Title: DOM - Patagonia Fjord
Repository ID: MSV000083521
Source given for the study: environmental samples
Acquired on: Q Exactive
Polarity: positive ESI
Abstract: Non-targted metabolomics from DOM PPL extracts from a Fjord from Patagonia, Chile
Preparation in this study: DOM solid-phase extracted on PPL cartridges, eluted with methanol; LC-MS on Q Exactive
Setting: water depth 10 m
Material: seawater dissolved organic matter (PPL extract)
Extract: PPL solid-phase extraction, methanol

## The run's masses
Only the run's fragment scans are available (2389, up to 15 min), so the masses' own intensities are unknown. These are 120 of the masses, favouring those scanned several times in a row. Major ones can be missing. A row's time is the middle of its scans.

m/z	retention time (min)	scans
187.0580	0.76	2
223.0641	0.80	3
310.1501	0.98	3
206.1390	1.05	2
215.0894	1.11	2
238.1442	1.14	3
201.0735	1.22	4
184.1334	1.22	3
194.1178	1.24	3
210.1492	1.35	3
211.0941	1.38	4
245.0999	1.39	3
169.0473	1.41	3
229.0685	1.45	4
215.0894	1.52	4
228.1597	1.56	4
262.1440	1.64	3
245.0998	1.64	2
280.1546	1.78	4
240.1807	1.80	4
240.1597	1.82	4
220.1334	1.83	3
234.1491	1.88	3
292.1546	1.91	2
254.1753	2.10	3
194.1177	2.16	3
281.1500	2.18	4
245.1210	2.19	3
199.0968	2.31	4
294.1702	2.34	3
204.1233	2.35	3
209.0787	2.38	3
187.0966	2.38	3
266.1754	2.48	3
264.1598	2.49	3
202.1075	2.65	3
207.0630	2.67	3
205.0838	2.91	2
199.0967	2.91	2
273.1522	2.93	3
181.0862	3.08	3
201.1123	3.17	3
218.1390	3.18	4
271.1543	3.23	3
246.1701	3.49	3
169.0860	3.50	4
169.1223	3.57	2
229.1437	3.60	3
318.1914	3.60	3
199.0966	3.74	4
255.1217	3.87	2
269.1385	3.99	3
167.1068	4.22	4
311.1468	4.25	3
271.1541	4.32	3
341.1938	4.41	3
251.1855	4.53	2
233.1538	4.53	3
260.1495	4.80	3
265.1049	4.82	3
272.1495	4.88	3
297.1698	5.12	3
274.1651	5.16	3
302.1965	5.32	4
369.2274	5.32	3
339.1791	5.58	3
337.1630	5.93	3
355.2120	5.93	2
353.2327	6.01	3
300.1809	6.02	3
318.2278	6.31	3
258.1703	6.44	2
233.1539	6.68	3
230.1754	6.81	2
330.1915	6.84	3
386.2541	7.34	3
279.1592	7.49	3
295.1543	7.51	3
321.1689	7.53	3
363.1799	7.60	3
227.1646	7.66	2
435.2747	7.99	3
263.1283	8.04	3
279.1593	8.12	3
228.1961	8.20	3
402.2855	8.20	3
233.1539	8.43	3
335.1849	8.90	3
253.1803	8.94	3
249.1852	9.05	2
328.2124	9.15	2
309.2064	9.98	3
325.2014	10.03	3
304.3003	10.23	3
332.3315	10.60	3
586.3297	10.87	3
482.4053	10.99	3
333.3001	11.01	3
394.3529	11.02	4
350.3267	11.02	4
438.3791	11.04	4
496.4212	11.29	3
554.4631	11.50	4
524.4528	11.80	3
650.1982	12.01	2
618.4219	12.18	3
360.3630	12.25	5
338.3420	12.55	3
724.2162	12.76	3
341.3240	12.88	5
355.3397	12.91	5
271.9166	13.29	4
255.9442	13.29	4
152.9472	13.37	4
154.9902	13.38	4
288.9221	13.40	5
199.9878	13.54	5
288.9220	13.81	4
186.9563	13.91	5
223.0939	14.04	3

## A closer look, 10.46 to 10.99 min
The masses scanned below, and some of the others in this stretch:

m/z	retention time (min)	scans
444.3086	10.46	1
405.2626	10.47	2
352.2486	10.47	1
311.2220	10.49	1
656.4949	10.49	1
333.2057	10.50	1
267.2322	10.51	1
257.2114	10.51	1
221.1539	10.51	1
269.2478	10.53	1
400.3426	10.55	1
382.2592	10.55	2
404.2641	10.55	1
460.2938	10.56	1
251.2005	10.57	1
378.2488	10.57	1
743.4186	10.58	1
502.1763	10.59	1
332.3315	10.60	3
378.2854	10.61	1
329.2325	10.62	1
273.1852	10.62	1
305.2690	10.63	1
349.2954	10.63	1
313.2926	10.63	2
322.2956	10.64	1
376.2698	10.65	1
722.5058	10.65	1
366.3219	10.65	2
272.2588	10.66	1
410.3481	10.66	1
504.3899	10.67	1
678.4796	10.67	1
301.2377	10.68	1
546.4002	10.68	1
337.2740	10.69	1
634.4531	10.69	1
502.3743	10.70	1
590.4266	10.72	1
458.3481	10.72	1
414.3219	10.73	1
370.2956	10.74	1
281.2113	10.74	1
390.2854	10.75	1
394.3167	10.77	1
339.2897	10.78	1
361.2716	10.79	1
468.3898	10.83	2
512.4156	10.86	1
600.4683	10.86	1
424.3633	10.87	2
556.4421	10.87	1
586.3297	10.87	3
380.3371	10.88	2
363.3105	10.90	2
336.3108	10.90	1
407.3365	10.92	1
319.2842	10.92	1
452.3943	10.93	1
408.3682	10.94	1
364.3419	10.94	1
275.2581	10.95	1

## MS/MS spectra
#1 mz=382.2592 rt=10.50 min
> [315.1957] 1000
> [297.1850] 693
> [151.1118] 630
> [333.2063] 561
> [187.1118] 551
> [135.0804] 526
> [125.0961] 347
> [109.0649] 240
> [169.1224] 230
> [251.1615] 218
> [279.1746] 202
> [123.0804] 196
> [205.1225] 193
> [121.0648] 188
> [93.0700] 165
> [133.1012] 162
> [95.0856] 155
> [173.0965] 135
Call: Ion C21H36NO5+, likely [M+NH4]+ of C21H32O5; structure open. Confidence 0.97.
Annotated peaks:
- 333.2063 C20H29O4+
- 315.1957 C20H27O3+
- 297.1850 C20H25O2+
- 279.1746 C20H23O+
- 205.1225 C13H17O2+
- 187.1118 C13H15O+
- 173.0965 C12H13O+
- 169.1224 C10H17O2+
- 151.1118 C10H15O+
- 121.0648 C8H9O+
- 109.0649 C7H9O+
- 95.0856 C7H11+
- 93.0700 C7H9+

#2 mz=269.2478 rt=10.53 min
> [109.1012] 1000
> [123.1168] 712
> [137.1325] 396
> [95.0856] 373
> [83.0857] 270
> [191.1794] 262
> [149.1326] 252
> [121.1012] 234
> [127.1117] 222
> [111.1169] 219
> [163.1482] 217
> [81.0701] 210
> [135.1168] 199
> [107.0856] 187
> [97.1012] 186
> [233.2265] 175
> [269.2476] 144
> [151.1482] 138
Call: Ion C17H33O2+, likely [M+H]+ of C17H32O2; structure open. Confidence 0.83.
Annotated peaks:
- 269.2476 precursor
- 233.2265 C17H29+
- 191.1794 C14H23+
- 151.1482 C11H19+
- 137.1325 C10H17+
- 135.1168 C10H15+
- 127.1117 C8H15O+
- 123.1168 C9H15+
- 111.1169 C8H15+
- 109.1012 C8H13+
- 107.0856 C8H11+
- 97.1012 C7H13+
- 95.0856 C7H11+
- 83.0857 C6H11+
- 81.0701 C6H9+

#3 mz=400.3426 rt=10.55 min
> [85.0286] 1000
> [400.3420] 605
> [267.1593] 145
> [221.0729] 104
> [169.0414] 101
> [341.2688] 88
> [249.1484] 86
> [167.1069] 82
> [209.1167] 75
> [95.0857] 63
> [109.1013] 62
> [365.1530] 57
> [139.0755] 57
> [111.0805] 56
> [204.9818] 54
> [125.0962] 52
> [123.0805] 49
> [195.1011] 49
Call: Lipid: CAR 16:0 (C23H45NO4, [M+H]+).
Annotated peaks:
- 400.3420 precursor
- 341.2688 C20H37O4+
- 209.1167 C12H17O3+
- 195.1011 C11H15O3+
- 167.1069 C10H15O2+
- 139.0755 C8H11O2+
- 111.0805 C7H11O+
- 109.1013 C8H13+
- 95.0857 C7H11+
- 85.0286 C4H5O2+

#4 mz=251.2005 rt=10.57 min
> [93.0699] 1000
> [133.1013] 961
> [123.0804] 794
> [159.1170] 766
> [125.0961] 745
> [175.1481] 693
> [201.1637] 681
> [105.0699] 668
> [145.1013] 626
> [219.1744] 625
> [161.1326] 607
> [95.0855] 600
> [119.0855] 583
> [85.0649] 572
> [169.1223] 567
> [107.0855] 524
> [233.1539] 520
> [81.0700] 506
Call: The ion is C16H27O2+. Confidence 1.00.
Annotated peaks:
- 219.1744 C15H23O+
- 201.1637 C15H21+
- 175.1481 C13H19+
- 169.1223 C10H17O2+
- 161.1326 C12H17+
- 119.0855 C9H11+
- 107.0855 C8H11+
- 105.0699 C8H9+
- 95.0855 C7H11+
- 93.0699 C7H9+
- 85.0649 C5H9O+
- 81.0700 C6H9+

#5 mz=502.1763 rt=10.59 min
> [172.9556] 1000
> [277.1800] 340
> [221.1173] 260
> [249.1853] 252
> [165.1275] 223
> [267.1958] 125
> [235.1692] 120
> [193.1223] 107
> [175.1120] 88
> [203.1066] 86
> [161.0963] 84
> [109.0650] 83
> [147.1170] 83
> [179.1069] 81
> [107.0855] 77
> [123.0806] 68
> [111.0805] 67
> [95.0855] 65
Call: Ion C24H34Cl2NO6+, likely [M+NH4]+ of C24H30Cl2O6; structure open. Confidence 0.94. Likely class: Prenol lipids.
Annotated peaks:
- 277.1800 C17H25O3+
- 267.1958 C16H27O3+
- 249.1853 C16H25O2+
- 235.1692 C15H23O2+
- 221.1173 C13H17O3+
- 203.1066 C13H15O2+
- 193.1223 C12H17O2+
- 179.1069 C11H15O2+
- 175.1120 C12H15O+
- 172.9556 C7H3Cl2O+
- 165.1275 C11H17O+
- 161.0963 C11H13O+
- 147.1170 C11H15+
- 111.0805 C7H11O+
- 109.0650 C7H9O+
- 107.0855 C8H11+
- 95.0855 C7H11+

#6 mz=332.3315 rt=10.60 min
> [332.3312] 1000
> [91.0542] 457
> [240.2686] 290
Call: [M]+ of C23H42N: Benzyl-dimethyl-tetradecylammonium, CCCCCCCCCCCCCC[N+](C)(C)Cc1ccccc1, or an isomer much like it. Confidence 0.99. Likely class: Benzene and substituted derivatives.
Annotated peaks:
- 332.3312 precursor
- 240.2686 C16H34N+
- 91.0542 C7H7+

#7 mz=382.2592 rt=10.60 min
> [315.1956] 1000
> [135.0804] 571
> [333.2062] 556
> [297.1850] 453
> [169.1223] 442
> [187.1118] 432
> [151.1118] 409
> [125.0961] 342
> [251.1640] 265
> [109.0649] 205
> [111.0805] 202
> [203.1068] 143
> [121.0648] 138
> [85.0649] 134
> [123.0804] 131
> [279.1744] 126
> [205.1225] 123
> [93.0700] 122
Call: The ion is C21H36NO5+. Confidence 0.99.
Annotated peaks:
- 333.2062 C20H29O4+
- 315.1956 C20H27O3+
- 297.1850 C20H25O2+
- 279.1744 C20H23O+
- 251.1640 C15H23O3+
- 205.1225 C13H17O2+
- 203.1068 C13H15O2+
- 187.1118 C13H15O+
- 169.1223 C10H17O2+
- 151.1118 C10H15O+
- 121.0648 C8H9O+
- 111.0805 C7H11O+
- 109.0649 C7H9O+
- 93.0700 C7H9+
- 85.0649 C5H9O+

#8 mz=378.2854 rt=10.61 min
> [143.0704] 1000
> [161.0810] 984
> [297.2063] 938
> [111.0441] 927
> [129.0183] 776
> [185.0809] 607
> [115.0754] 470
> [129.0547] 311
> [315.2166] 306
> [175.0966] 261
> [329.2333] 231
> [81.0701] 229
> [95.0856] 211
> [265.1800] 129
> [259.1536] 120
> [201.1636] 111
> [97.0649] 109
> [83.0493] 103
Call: Ion C19H40NO6+, likely [M+NH4]+ of C19H36O6; structure open. Confidence 0.94.
Annotated peaks:
- 329.2333 C18H33O5+
- 315.2166 C17H31O5+
- 297.2063 C17H29O4+
- 265.1800 C16H25O3+
- 201.1636 C15H21+
- 185.0809 C9H13O4+
- 175.0966 C8H15O4+
- 161.0810 C7H13O4+
- 143.0704 C7H11O3+
- 129.0547 C6H9O3+
- 129.0183 C5H5O4+
- 115.0754 C6H11O2+
- 111.0441 C6H7O2+
- 97.0649 C6H9O+
- 95.0856 C7H11+
- 83.0493 C5H7O+
- 81.0701 C6H9+

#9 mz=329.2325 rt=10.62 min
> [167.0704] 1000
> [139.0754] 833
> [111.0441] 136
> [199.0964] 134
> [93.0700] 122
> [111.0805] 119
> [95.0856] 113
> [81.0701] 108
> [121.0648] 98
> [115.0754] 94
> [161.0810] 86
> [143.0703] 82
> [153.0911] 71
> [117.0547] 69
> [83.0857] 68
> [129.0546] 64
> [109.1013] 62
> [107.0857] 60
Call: The ion is C18H33O5+. Confidence 0.99.
Annotated peaks:
- 199.0964 C10H15O4+
- 167.0704 C9H11O3+
- 161.0810 C7H13O4+
- 153.0911 C9H13O2+
- 143.0703 C7H11O3+
- 139.0754 C8H11O2+
- 129.0546 C6H9O3+
- 121.0648 C8H9O+
- 117.0547 C5H9O3+
- 115.0754 C6H11O2+
- 111.0805 C7H11O+
- 111.0441 C6H7O2+
- 109.1013 C8H13+
- 107.0857 C8H11+
- 95.0856 C7H11+
- 93.0700 C7H9+
- 83.0857 C6H11+
- 81.0701 C6H9+

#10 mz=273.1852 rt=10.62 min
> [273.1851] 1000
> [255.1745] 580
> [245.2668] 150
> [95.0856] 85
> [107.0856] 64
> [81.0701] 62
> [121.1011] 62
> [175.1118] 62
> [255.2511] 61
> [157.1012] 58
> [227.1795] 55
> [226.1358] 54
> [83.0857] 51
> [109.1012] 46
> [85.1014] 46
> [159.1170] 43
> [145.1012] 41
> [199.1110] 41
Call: The ion is C18H25O2+. Confidence 0.99.
Annotated peaks:
- 273.1851 precursor
- 255.1745 C18H23O+
- 227.1795 C17H23+
- 199.1110 C14H15O+
- 175.1118 C12H15O+
- 159.1170 C12H15+
- 157.1012 C12H13+
- 145.1012 C11H13+
- 109.1012 C8H13+
- 107.0856 C8H11+
- 95.0856 C7H11+
- 85.1014 C6H13+
- 83.0857 C6H11+
- 81.0701 C6H9+

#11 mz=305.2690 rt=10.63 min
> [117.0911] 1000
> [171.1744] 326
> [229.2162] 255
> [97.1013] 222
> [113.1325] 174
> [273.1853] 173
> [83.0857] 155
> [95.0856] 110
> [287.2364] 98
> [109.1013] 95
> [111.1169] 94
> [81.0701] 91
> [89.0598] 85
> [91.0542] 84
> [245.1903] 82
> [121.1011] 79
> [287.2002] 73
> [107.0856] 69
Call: Ion C17H37O4+, likely [M+H]+ of C17H36O4; structure open. Confidence 0.99.
Annotated peaks:
- 229.2162 C14H29O2+
- 171.1744 C11H23O+
- 117.0911 C6H13O2+
- 113.1325 C8H17+
- 111.1169 C8H15+
- 109.1013 C8H13+
- 107.0856 C8H11+
- 97.1013 C7H13+
- 95.0856 C7H11+
- 91.0542 C7H7+
- 83.0857 C6H11+
- 81.0701 C6H9+

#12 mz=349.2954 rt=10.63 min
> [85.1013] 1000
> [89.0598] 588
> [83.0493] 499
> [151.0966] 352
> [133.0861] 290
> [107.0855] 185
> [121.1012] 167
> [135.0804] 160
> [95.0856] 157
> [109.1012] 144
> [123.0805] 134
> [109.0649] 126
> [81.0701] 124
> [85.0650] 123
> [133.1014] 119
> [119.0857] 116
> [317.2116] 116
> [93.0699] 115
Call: Ion C19H41O5+, likely [M+H]+ of C19H40O5; structure open. Confidence 0.96. Likely class: Organooxygen compounds.
Annotated peaks:
- 151.0966 C6H15O4+
- 119.0857 C9H11+
- 109.1012 C8H13+
- 109.0649 C7H9O+
- 107.0855 C8H11+
- 95.0856 C7H11+
- 93.0699 C7H9+
- 85.1013 C6H13+
- 85.0650 C5H9O+
- 83.0493 C5H7O+
- 81.0701 C6H9+
Structure candidates for C19H40O5 [M+H]+, most likely first:
- 2-[2-[2-(2-undecoxyethoxy)ethoxy]ethoxy]ethanol, CCCCCCCCCCCOCCOCCOCCOCCO 0.11
- not listed 0.89

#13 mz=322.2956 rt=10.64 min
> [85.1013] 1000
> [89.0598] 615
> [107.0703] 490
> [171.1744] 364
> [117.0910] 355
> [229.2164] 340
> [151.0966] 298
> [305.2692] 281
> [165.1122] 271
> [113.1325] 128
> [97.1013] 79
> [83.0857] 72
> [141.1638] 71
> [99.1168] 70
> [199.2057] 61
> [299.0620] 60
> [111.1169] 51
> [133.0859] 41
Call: Appears at about the same time as scan 11, and together they fit one molecule, C17H36O4, as [M+H]+ there and [M+NH4]+ here. Tentatively 2-[2-(2-undecoxyethoxy)ethoxy]ethanol, CCCCCCCCCCCOCCOCCOCCO or a related isomer (C17H36O4, [M+NH4]+). Confidence 0.51. Likely class: Organooxygen compounds.
Annotated peaks:
- 305.2692 C17H37O4+
- 229.2164 C14H29O2+
- 171.1744 C11H23O+
- 165.1122 C7H17O4+
- 151.0966 C6H15O4+
- 141.1638 C10H21+
- 117.0910 C6H13O2+
- 113.1325 C8H17+
- 111.1169 C8H15+
- 107.0703 C4H11O3+
- 99.1168 C7H15+
- 97.1013 C7H13+
- 85.1013 C6H13+
- 83.0857 C6H11+
Structure candidates for C17H36O4 [M+NH4]+, most likely first:
- 2-[2-(2-undecoxyethoxy)ethoxy]ethanol, CCCCCCCCCCCOCCOCCOCCO 0.22
- 2-[2-[2-(4-methyldecoxy)ethoxy]ethoxy]ethanol, CCCCCCC(C)CCCOCCOCCOCCO 0.04
- not listed 0.74

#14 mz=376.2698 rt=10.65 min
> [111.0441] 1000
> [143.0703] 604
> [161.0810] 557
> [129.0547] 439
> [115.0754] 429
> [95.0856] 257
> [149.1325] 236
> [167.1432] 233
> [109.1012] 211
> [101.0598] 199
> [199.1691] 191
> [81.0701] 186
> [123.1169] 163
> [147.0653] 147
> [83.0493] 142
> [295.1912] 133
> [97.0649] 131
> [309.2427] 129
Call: Ion C19H38NO6+, likely [M+NH4]+ of C19H34O6; structure open. Confidence 0.98. Likely class: Fatty Acyls.
Annotated peaks:
- 295.1912 C17H27O4+
- 199.1691 C12H23O2+
- 167.1432 C11H19O+
- 161.0810 C7H13O4+
- 149.1325 C11H17+
- 147.0653 C6H11O4+
- 143.0703 C7H11O3+
- 129.0547 C6H9O3+
- 123.1169 C9H15+
- 115.0754 C6H11O2+
- 111.0441 C6H7O2+
- 109.1012 C8H13+
- 101.0598 C5H9O2+
- 97.0649 C6H9O+
- 95.0856 C7H11+
- 83.0493 C5H7O+
- 81.0701 C6H9+

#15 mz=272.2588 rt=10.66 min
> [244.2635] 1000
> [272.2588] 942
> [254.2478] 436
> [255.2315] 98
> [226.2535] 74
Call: Ion C16H34NO2+, likely [M+H]+ of C16H33NO2; structure open. Confidence 0.81.
Annotated peaks:
- 272.2588 precursor
- 255.2315 C16H31O2+
- 254.2478 C16H32NO+
- 244.2635 C15H34NO+
- 226.2535 C15H32N+

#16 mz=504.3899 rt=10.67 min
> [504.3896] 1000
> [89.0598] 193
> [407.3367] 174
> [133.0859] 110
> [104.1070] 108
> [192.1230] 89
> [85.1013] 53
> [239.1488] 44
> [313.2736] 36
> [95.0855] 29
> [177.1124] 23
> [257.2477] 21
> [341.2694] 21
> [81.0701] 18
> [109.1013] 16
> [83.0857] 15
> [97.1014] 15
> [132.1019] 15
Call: Tentative composition C27H54NO7+. This spectrum alone may not be enough to confirm it. Confidence 0.68.
Annotated peaks:
- 504.3896 precursor
- 407.3367 C22H47O6+
- 341.2694 C20H37O4+
- 313.2736 C19H37O3+
- 257.2477 C16H33O2+
- 239.1488 C10H23O6+
- 192.1230 C8H18NO4+
- 109.1013 C8H13+
- 97.1014 C7H13+
- 95.0855 C7H11+
- 85.1013 C6H13+
- 83.0857 C6H11+
- 81.0701 C6H9+

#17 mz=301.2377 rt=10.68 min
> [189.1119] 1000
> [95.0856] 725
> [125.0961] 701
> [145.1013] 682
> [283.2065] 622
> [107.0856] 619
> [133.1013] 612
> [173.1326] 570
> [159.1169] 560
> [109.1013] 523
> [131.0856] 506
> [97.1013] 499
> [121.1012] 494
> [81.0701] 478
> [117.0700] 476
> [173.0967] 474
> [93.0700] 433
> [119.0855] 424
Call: Ion C17H33O4+, likely [M+H]+ of C17H32O4; structure open. Confidence 0.96.
Annotated peaks:
- 189.1119 C9H17O4+
- 159.1169 C12H15+
- 145.1013 C11H13+
- 131.0856 C10H11+
- 119.0855 C9H11+
- 117.0700 C9H9+
- 109.1013 C8H13+
- 107.0856 C8H11+
- 97.1013 C7H13+
- 95.0856 C7H11+
- 93.0700 C7H9+
- 81.0701 C6H9+

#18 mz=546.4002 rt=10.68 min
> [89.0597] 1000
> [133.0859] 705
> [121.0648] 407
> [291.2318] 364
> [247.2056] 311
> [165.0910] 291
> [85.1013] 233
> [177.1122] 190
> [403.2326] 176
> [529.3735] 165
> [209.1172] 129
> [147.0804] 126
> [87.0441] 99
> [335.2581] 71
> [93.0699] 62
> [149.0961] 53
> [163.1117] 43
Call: The ion is C29H56NO8+. Confidence 1.00. Likely class: Benzene and substituted derivatives.
Annotated peaks:
- 529.3735 C29H53O8+
- 403.2326 C20H35O8+
- 291.2318 C19H31O2+
- 247.2056 C17H27O+
- 209.1172 C12H17O3+
- 165.0910 C10H13O2+
- 163.1117 C11H15O+
- 147.0804 C10H11O+
- 121.0648 C8H9O+
- 93.0699 C7H9+
- 87.0441 C4H7O2+
- 85.1013 C6H13+

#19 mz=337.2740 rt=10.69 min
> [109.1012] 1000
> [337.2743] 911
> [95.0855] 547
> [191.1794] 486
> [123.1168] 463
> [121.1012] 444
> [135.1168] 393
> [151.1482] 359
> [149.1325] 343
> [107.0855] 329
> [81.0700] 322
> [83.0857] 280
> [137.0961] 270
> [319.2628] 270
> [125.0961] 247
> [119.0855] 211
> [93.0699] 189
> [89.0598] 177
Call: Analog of FA 20:3; mass difference +30.0106, +CH2O. That gives C21H36O3 ([M+H]+). The link is tentative.
Annotated peaks:
- 337.2743 precursor
- 319.2628 C21H35O2+
- 151.1482 C11H19+
- 149.1325 C11H17+
- 137.0961 C9H13O+
- 135.1168 C10H15+
- 123.1168 C9H15+
- 119.0855 C9H11+
- 109.1012 C8H13+
- 107.0855 C8H11+
- 95.0855 C7H11+
- 93.0699 C7H9+
- 83.0857 C6H11+
- 81.0700 C6H9+

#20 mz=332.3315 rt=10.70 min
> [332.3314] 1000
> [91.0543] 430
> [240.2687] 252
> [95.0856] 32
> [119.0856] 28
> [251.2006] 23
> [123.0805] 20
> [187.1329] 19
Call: [M]+ of C23H42N: Benzyl-dimethyl-tetradecylammonium, CCCCCCCCCCCCCC[N+](C)(C)Cc1ccccc1, or an isomer much like it. Confidence 0.95. Likely class: Benzene and substituted derivatives.
Annotated peaks:
- 332.3314 precursor
- 240.2687 C16H34N+
- 119.0856 C9H11+
- 95.0856 C7H11+
- 91.0543 C7H7+

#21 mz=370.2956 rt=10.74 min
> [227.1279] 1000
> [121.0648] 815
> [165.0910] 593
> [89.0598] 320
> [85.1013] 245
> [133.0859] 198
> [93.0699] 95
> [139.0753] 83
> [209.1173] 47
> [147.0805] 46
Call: Ion C21H40NO4+, likely [M+NH4]+ of C21H36O4; structure open. Confidence 0.99. Likely class: Phenol ethers.
Annotated peaks:
- 227.1279 C12H19O4+
- 165.0910 C10H13O2+
- 147.0805 C10H11O+
- 139.0753 C8H11O2+
- 121.0648 C8H9O+
- 93.0699 C7H9+
- 85.1013 C6H13+
Structure candidates for C21H36O4 [M+NH4]+, most likely first:
- CCCCCCC(C)(C)c1ccc(OCCOCCOCCO)cc1 0.29
- not listed 0.71

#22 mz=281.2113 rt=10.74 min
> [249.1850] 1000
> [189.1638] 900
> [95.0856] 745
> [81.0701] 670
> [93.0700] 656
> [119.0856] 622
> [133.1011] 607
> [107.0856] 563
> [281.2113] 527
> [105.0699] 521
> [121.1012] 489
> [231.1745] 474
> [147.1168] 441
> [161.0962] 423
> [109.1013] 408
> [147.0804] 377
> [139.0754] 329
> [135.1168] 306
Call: The ion is C17H29O3+. Confidence 1.00.
Annotated peaks:
- 281.2113 precursor
- 249.1850 C16H25O2+
- 231.1745 C16H23O+
- 189.1638 C14H21+
- 147.1168 C11H15+
- 147.0804 C10H11O+
- 139.0754 C8H11O2+
- 135.1168 C10H15+
- 119.0856 C9H11+
- 109.1013 C8H13+
- 107.0856 C8H11+
- 105.0699 C8H9+
- 95.0856 C7H11+
- 93.0700 C7H9+
- 81.0701 C6H9+

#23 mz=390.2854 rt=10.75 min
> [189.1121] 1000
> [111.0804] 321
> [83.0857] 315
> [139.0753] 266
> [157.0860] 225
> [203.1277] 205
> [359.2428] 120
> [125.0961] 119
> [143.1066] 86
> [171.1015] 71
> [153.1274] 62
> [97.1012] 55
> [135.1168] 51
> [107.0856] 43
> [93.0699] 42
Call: The ion is C20H40NO6+. Confidence 0.99.
Annotated peaks:
- 359.2428 C19H35O6+
- 203.1277 C10H19O4+
- 189.1121 C9H17O4+
- 171.1015 C9H15O3+
- 157.0860 C8H13O3+
- 153.1274 C10H17O+
- 143.1066 C8H15O2+
- 139.0753 C8H11O2+
- 135.1168 C10H15+
- 111.0804 C7H11O+
- 107.0856 C8H11+
- 97.1012 C7H13+
- 93.0699 C7H9+
- 83.0857 C6H11+

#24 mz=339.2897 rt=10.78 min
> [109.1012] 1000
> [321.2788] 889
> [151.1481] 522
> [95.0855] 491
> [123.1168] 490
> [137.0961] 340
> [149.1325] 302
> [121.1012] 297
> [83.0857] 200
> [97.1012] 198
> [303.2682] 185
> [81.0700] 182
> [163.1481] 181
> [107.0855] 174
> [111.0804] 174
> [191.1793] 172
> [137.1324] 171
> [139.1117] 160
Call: Level 3: related to FA 18:2, with +C3H6O (+58.0419 Da). So [M+H]+ of C21H38O3. Treat the relationship as a lead only.
Annotated peaks:
- 321.2788 C21H37O2+
- 303.2682 C21H35O+
- 163.1481 C12H19+
- 151.1481 C11H19+
- 149.1325 C11H17+
- 139.1117 C9H15O+
- 137.1324 C10H17+
- 137.0961 C9H13O+
- 123.1168 C9H15+
- 111.0804 C7H11O+
- 109.1012 C8H13+
- 107.0855 C8H11+
- 97.1012 C7H13+
- 95.0855 C7H11+
- 83.0857 C6H11+
- 81.0700 C6H9+

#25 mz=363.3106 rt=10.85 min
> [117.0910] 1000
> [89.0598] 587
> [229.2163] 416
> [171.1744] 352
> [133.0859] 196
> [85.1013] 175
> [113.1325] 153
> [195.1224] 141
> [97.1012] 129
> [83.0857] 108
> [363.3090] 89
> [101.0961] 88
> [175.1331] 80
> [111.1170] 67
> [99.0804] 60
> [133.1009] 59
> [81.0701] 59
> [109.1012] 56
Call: Ion C20H43O5+, likely [M+H]+ of C20H42O5; structure open. Confidence 0.98. Likely class: Organooxygen compounds.
Annotated peaks:
- 363.3090 precursor
- 229.2163 C14H29O2+
- 195.1224 C8H19O5+
- 175.1331 C9H19O3+
- 171.1744 C11H23O+
- 117.0910 C6H13O2+
- 113.1325 C8H17+
- 111.1170 C8H15+
- 109.1012 C8H13+
- 101.0961 C6H13O+
- 99.0804 C6H11O+
- 97.1012 C7H13+
- 85.1013 C6H13+
- 83.0857 C6H11+
- 81.0701 C6H9+

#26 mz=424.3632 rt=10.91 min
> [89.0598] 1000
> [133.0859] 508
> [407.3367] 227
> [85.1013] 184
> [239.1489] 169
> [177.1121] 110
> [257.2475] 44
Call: Likely Laureth-5, CCCCCCCCCCCCOCCOCCOCCOCCOCCO or a close isomer (C22H46O6, [M+NH4]+). Confidence 0.82. Likely class: Organooxygen compounds.
Annotated peaks:
- 407.3367 C22H47O6+
- 239.1489 C10H23O6+
- 85.1013 C6H13+

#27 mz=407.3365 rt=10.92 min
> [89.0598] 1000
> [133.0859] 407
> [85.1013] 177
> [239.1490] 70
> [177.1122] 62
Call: Comes out with scan 26, and together they fit one molecule, C22H46O6, as [M+NH4]+ there and [M+H]+ here. C22H46O6, [M+H]+: Laureth-5 or an isomer (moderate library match). C(CCCCCCCC)CCCOCCOCCOCCOCCOCCO Chain, branch and double-bond positions are not determined. Compound class: Organic oxygen compounds / Organooxygen compounds.
Annotated peaks:
- 239.1490 C10H23O6+
- 85.1013 C6H13+

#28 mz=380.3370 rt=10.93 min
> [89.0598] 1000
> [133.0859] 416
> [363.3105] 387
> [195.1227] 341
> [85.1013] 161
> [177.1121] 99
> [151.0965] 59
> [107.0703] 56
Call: Appears at about the same time as scan 25, and the two masses fit one molecule, C20H42O5, as [M+H]+ there and [M+NH4]+ here. Likely 3,6,9,12-Tetraoxatetracosan-1-ol, CCCCCCCCCCCCOCCOCCOCCOCCO or a close isomer (C20H42O5, [M+NH4]+). Confidence 0.83. Likely class: Organooxygen compounds.
Annotated peaks:
- 363.3105 C20H43O5+
- 195.1227 C8H19O5+
- 151.0965 C6H15O4+
- 107.0703 C4H11O3+
- 85.1013 C6H13+

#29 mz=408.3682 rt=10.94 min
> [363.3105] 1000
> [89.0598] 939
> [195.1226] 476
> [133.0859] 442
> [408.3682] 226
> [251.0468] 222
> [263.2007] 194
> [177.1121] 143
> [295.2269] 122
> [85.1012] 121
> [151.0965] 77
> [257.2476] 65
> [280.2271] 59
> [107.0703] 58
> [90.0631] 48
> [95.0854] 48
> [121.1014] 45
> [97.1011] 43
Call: Tentatively 2-[2-[2-(2-tetradecoxyethoxy)ethoxy]ethoxy]ethanol, CCCCCCCCCCCCCCOCCOCCOCCOCCO or a related isomer (C22H46O5, [M+NH4]+). Confidence 0.67. Likely class: Organooxygen compounds.
Annotated peaks:
- 408.3682 precursor
- 363.3105 C20H43O5+
- 195.1226 C8H19O5+
- 151.0965 C6H15O4+
- 107.0703 C4H11O3+
- 97.1011 C7H13+
- 95.0854 C7H11+
- 85.1012 C6H13+

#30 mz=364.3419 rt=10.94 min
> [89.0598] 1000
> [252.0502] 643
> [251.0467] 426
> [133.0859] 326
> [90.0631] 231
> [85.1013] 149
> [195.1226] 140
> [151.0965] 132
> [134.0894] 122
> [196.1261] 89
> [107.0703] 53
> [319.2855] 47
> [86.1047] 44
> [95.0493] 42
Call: Ion C20H46NO4+, likely [M+NH4]+ of C20H42O4; structure open. Confidence 0.89. Likely class: Organooxygen compounds.
Annotated peaks:
- 151.0965 C6H15O4+
- 107.0703 C4H11O3+
- 95.0493 C6H7O+
- 85.1013 C6H13+
Structure candidates for C20H42O4 [M+NH4]+, most likely first:
- 2-[2-(2-tetradecoxyethoxy)ethoxy]ethanol, CCCCCCCCCCCCCCOCCOCCOCCO 0.52
- not listed 0.48

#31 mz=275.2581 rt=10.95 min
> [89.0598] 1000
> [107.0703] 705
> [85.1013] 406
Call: Likely 2-(2-dodecoxyethoxy)ethanol, CCCCCCCCCCCCOCCOCCO or a close isomer (C16H34O3, [M+H]+). Confidence 0.76. Likely class: Organooxygen compounds.
Annotated peaks:
- 107.0703 C4H11O3+
- 85.1013 C6H13+

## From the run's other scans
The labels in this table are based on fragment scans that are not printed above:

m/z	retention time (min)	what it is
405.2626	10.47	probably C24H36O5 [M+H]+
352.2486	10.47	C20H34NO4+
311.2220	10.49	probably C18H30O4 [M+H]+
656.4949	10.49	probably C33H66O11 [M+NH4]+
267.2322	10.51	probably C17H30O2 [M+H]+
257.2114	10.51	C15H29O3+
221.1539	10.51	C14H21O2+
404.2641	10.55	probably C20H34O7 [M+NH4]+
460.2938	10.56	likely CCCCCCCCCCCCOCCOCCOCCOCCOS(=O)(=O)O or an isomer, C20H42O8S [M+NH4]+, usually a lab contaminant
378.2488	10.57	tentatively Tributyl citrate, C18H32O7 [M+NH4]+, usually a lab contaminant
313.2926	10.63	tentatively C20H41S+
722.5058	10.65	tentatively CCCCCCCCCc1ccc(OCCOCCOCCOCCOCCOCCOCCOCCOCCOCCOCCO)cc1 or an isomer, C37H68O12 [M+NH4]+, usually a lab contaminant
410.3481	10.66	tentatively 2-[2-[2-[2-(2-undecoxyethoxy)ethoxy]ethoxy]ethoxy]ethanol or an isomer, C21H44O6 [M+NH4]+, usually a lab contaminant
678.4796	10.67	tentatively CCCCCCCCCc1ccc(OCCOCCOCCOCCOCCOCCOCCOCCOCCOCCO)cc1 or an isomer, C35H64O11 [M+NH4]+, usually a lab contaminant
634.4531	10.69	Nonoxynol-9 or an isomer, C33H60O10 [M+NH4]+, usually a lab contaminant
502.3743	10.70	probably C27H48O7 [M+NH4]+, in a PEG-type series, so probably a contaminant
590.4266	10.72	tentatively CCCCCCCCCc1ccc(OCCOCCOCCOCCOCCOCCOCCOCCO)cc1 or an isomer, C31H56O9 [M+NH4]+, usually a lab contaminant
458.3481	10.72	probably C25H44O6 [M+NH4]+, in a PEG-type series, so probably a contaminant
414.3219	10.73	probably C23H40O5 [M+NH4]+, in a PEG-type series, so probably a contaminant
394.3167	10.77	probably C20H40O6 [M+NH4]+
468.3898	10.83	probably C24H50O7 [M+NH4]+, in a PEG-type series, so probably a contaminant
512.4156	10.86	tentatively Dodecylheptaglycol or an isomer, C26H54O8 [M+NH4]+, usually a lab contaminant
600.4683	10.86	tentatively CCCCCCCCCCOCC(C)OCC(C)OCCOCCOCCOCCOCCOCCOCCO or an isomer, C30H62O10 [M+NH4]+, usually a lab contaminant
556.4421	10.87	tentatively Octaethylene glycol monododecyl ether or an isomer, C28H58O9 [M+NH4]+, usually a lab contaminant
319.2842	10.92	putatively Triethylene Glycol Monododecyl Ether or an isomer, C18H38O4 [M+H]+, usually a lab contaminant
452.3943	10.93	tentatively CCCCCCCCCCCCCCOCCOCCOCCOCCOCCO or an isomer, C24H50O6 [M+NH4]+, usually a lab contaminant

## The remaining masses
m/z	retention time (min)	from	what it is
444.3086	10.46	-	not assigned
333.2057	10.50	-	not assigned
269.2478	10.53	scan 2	probably C17H32O2 [M+H]+
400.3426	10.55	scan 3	CAR 16:0, C23H45NO4 [M+H]+
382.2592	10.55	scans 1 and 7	probably C21H32O5 [M+NH4]+
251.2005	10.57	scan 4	C16H27O2+
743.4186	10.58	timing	probably [2M+Na]+ of the molecule that gives 378.2488 (tentatively Tributyl citrate), usually a lab contaminant
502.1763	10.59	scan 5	probably C24H30Cl2O6 [M+NH4]+
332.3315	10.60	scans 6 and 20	Benzyl-dimethyl-tetradecylammonium or an isomer, C23H42N [M]+, usually a lab contaminant
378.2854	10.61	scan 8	probably C19H36O6 [M+NH4]+
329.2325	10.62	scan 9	C18H33O5+
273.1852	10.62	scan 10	C18H25O2+
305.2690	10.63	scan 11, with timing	probably [M+H]+ of the molecule that gives 322.2956 (tentatively 2-[2-(2-undecoxyethoxy)ethoxy]ethanol or an isomer), usually a lab contaminant
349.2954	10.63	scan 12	probably C19H40O5 [M+H]+
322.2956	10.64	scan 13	tentatively 2-[2-(2-undecoxyethoxy)ethoxy]ethanol or an isomer, C17H36O4 [M+NH4]+, usually a lab contaminant
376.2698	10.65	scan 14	probably C19H34O6 [M+NH4]+
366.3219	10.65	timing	probably [M+NH4]+ of the molecule that gives 349.2954 (C19H40O5)
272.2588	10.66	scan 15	probably C16H33NO2 [M+H]+
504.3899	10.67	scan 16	tentatively C27H54NO7+
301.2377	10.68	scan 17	probably C17H32O4 [M+H]+
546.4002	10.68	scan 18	C29H56NO8+, in a PEG-type series, so probably a contaminant
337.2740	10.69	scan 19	probably C21H36O3 [M+H]+
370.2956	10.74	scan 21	probably C21H36O4 [M+NH4]+, in a PEG-type series, so probably a contaminant
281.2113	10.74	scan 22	C17H29O3+
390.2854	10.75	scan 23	C20H40NO6+
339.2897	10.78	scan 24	probably C21H38O3 [M+H]+
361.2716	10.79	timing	probably [M+Na]+ of the molecule that gives 339.2897 (C21H38O3)
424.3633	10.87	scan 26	likely Laureth-5 or an isomer, C22H46O6 [M+NH4]+, usually a lab contaminant
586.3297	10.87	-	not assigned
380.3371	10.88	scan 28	likely 3,6,9,12-Tetraoxatetracosan-1-ol or an isomer, C20H42O5 [M+NH4]+, usually a lab contaminant
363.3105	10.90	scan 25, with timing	probably [M+H]+ of the molecule that gives 380.3371 (likely 3,6,9,12-Tetraoxatetracosan-1-ol or an isomer), usually a lab contaminant
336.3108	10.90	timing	probably [M+NH4]+ of the molecule that gives 319.2842 (putatively Triethylene Glycol Monododecyl Ether or an isomer), usually a lab contaminant
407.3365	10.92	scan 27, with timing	probably [M+H]+ of the molecule that gives 424.3633 (likely Laureth-5 or an isomer), usually a lab contaminant
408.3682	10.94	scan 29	tentatively 2-[2-[2-(2-tetradecoxyethoxy)ethoxy]ethoxy]ethanol or an isomer, C22H46O5 [M+NH4]+, usually a lab contaminant
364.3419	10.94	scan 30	probably C20H42O4 [M+NH4]+, in a PEG-type series, so probably a contaminant
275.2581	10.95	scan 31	likely 2-(2-dodecoxyethoxy)ethanol or an isomer, C16H34O3 [M+H]+, usually a lab contaminant

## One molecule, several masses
- At 10.57 min, 2 masses probably come from one molecule, tentatively Tributyl citrate (C18H32O7), usually a lab contaminant: 378.2488 [M+NH4]+ and 743.4186 [2M+Na]+.
- At 10.63 min, 2 masses probably come from one molecule, C19H40O5: 349.2954 [M+H]+ and 366.3219 [M+NH4]+.
- At 10.64 min, 2 masses probably come from one molecule, tentatively 2-[2-(2-undecoxyethoxy)ethoxy]ethanol or an isomer (C17H36O4), usually a lab contaminant: 322.2956 [M+NH4]+ and 305.2690 [M+H]+.
- At 10.78 min, 2 masses probably come from one molecule, C21H38O3: 339.2897 [M+H]+ and 361.2716 [M+Na]+.
- At 10.87 min, 2 masses probably come from one molecule, likely Laureth-5 or an isomer (C22H46O6), usually a lab contaminant: 424.3633 [M+NH4]+ and 407.3365 [M+H]+.
- At 10.88 min, 2 masses probably come from one molecule, likely 3,6,9,12-Tetraoxatetracosan-1-ol or an isomer (C20H42O5), usually a lab contaminant: 380.3371 [M+NH4]+ and 363.3105 [M+H]+.
- At 10.92 min, 2 masses probably come from one molecule, putatively Triethylene Glycol Monododecyl Ether or an isomer (C18H38O4), usually a lab contaminant: 319.2842 [M+H]+ and 336.3108 [M+NH4]+.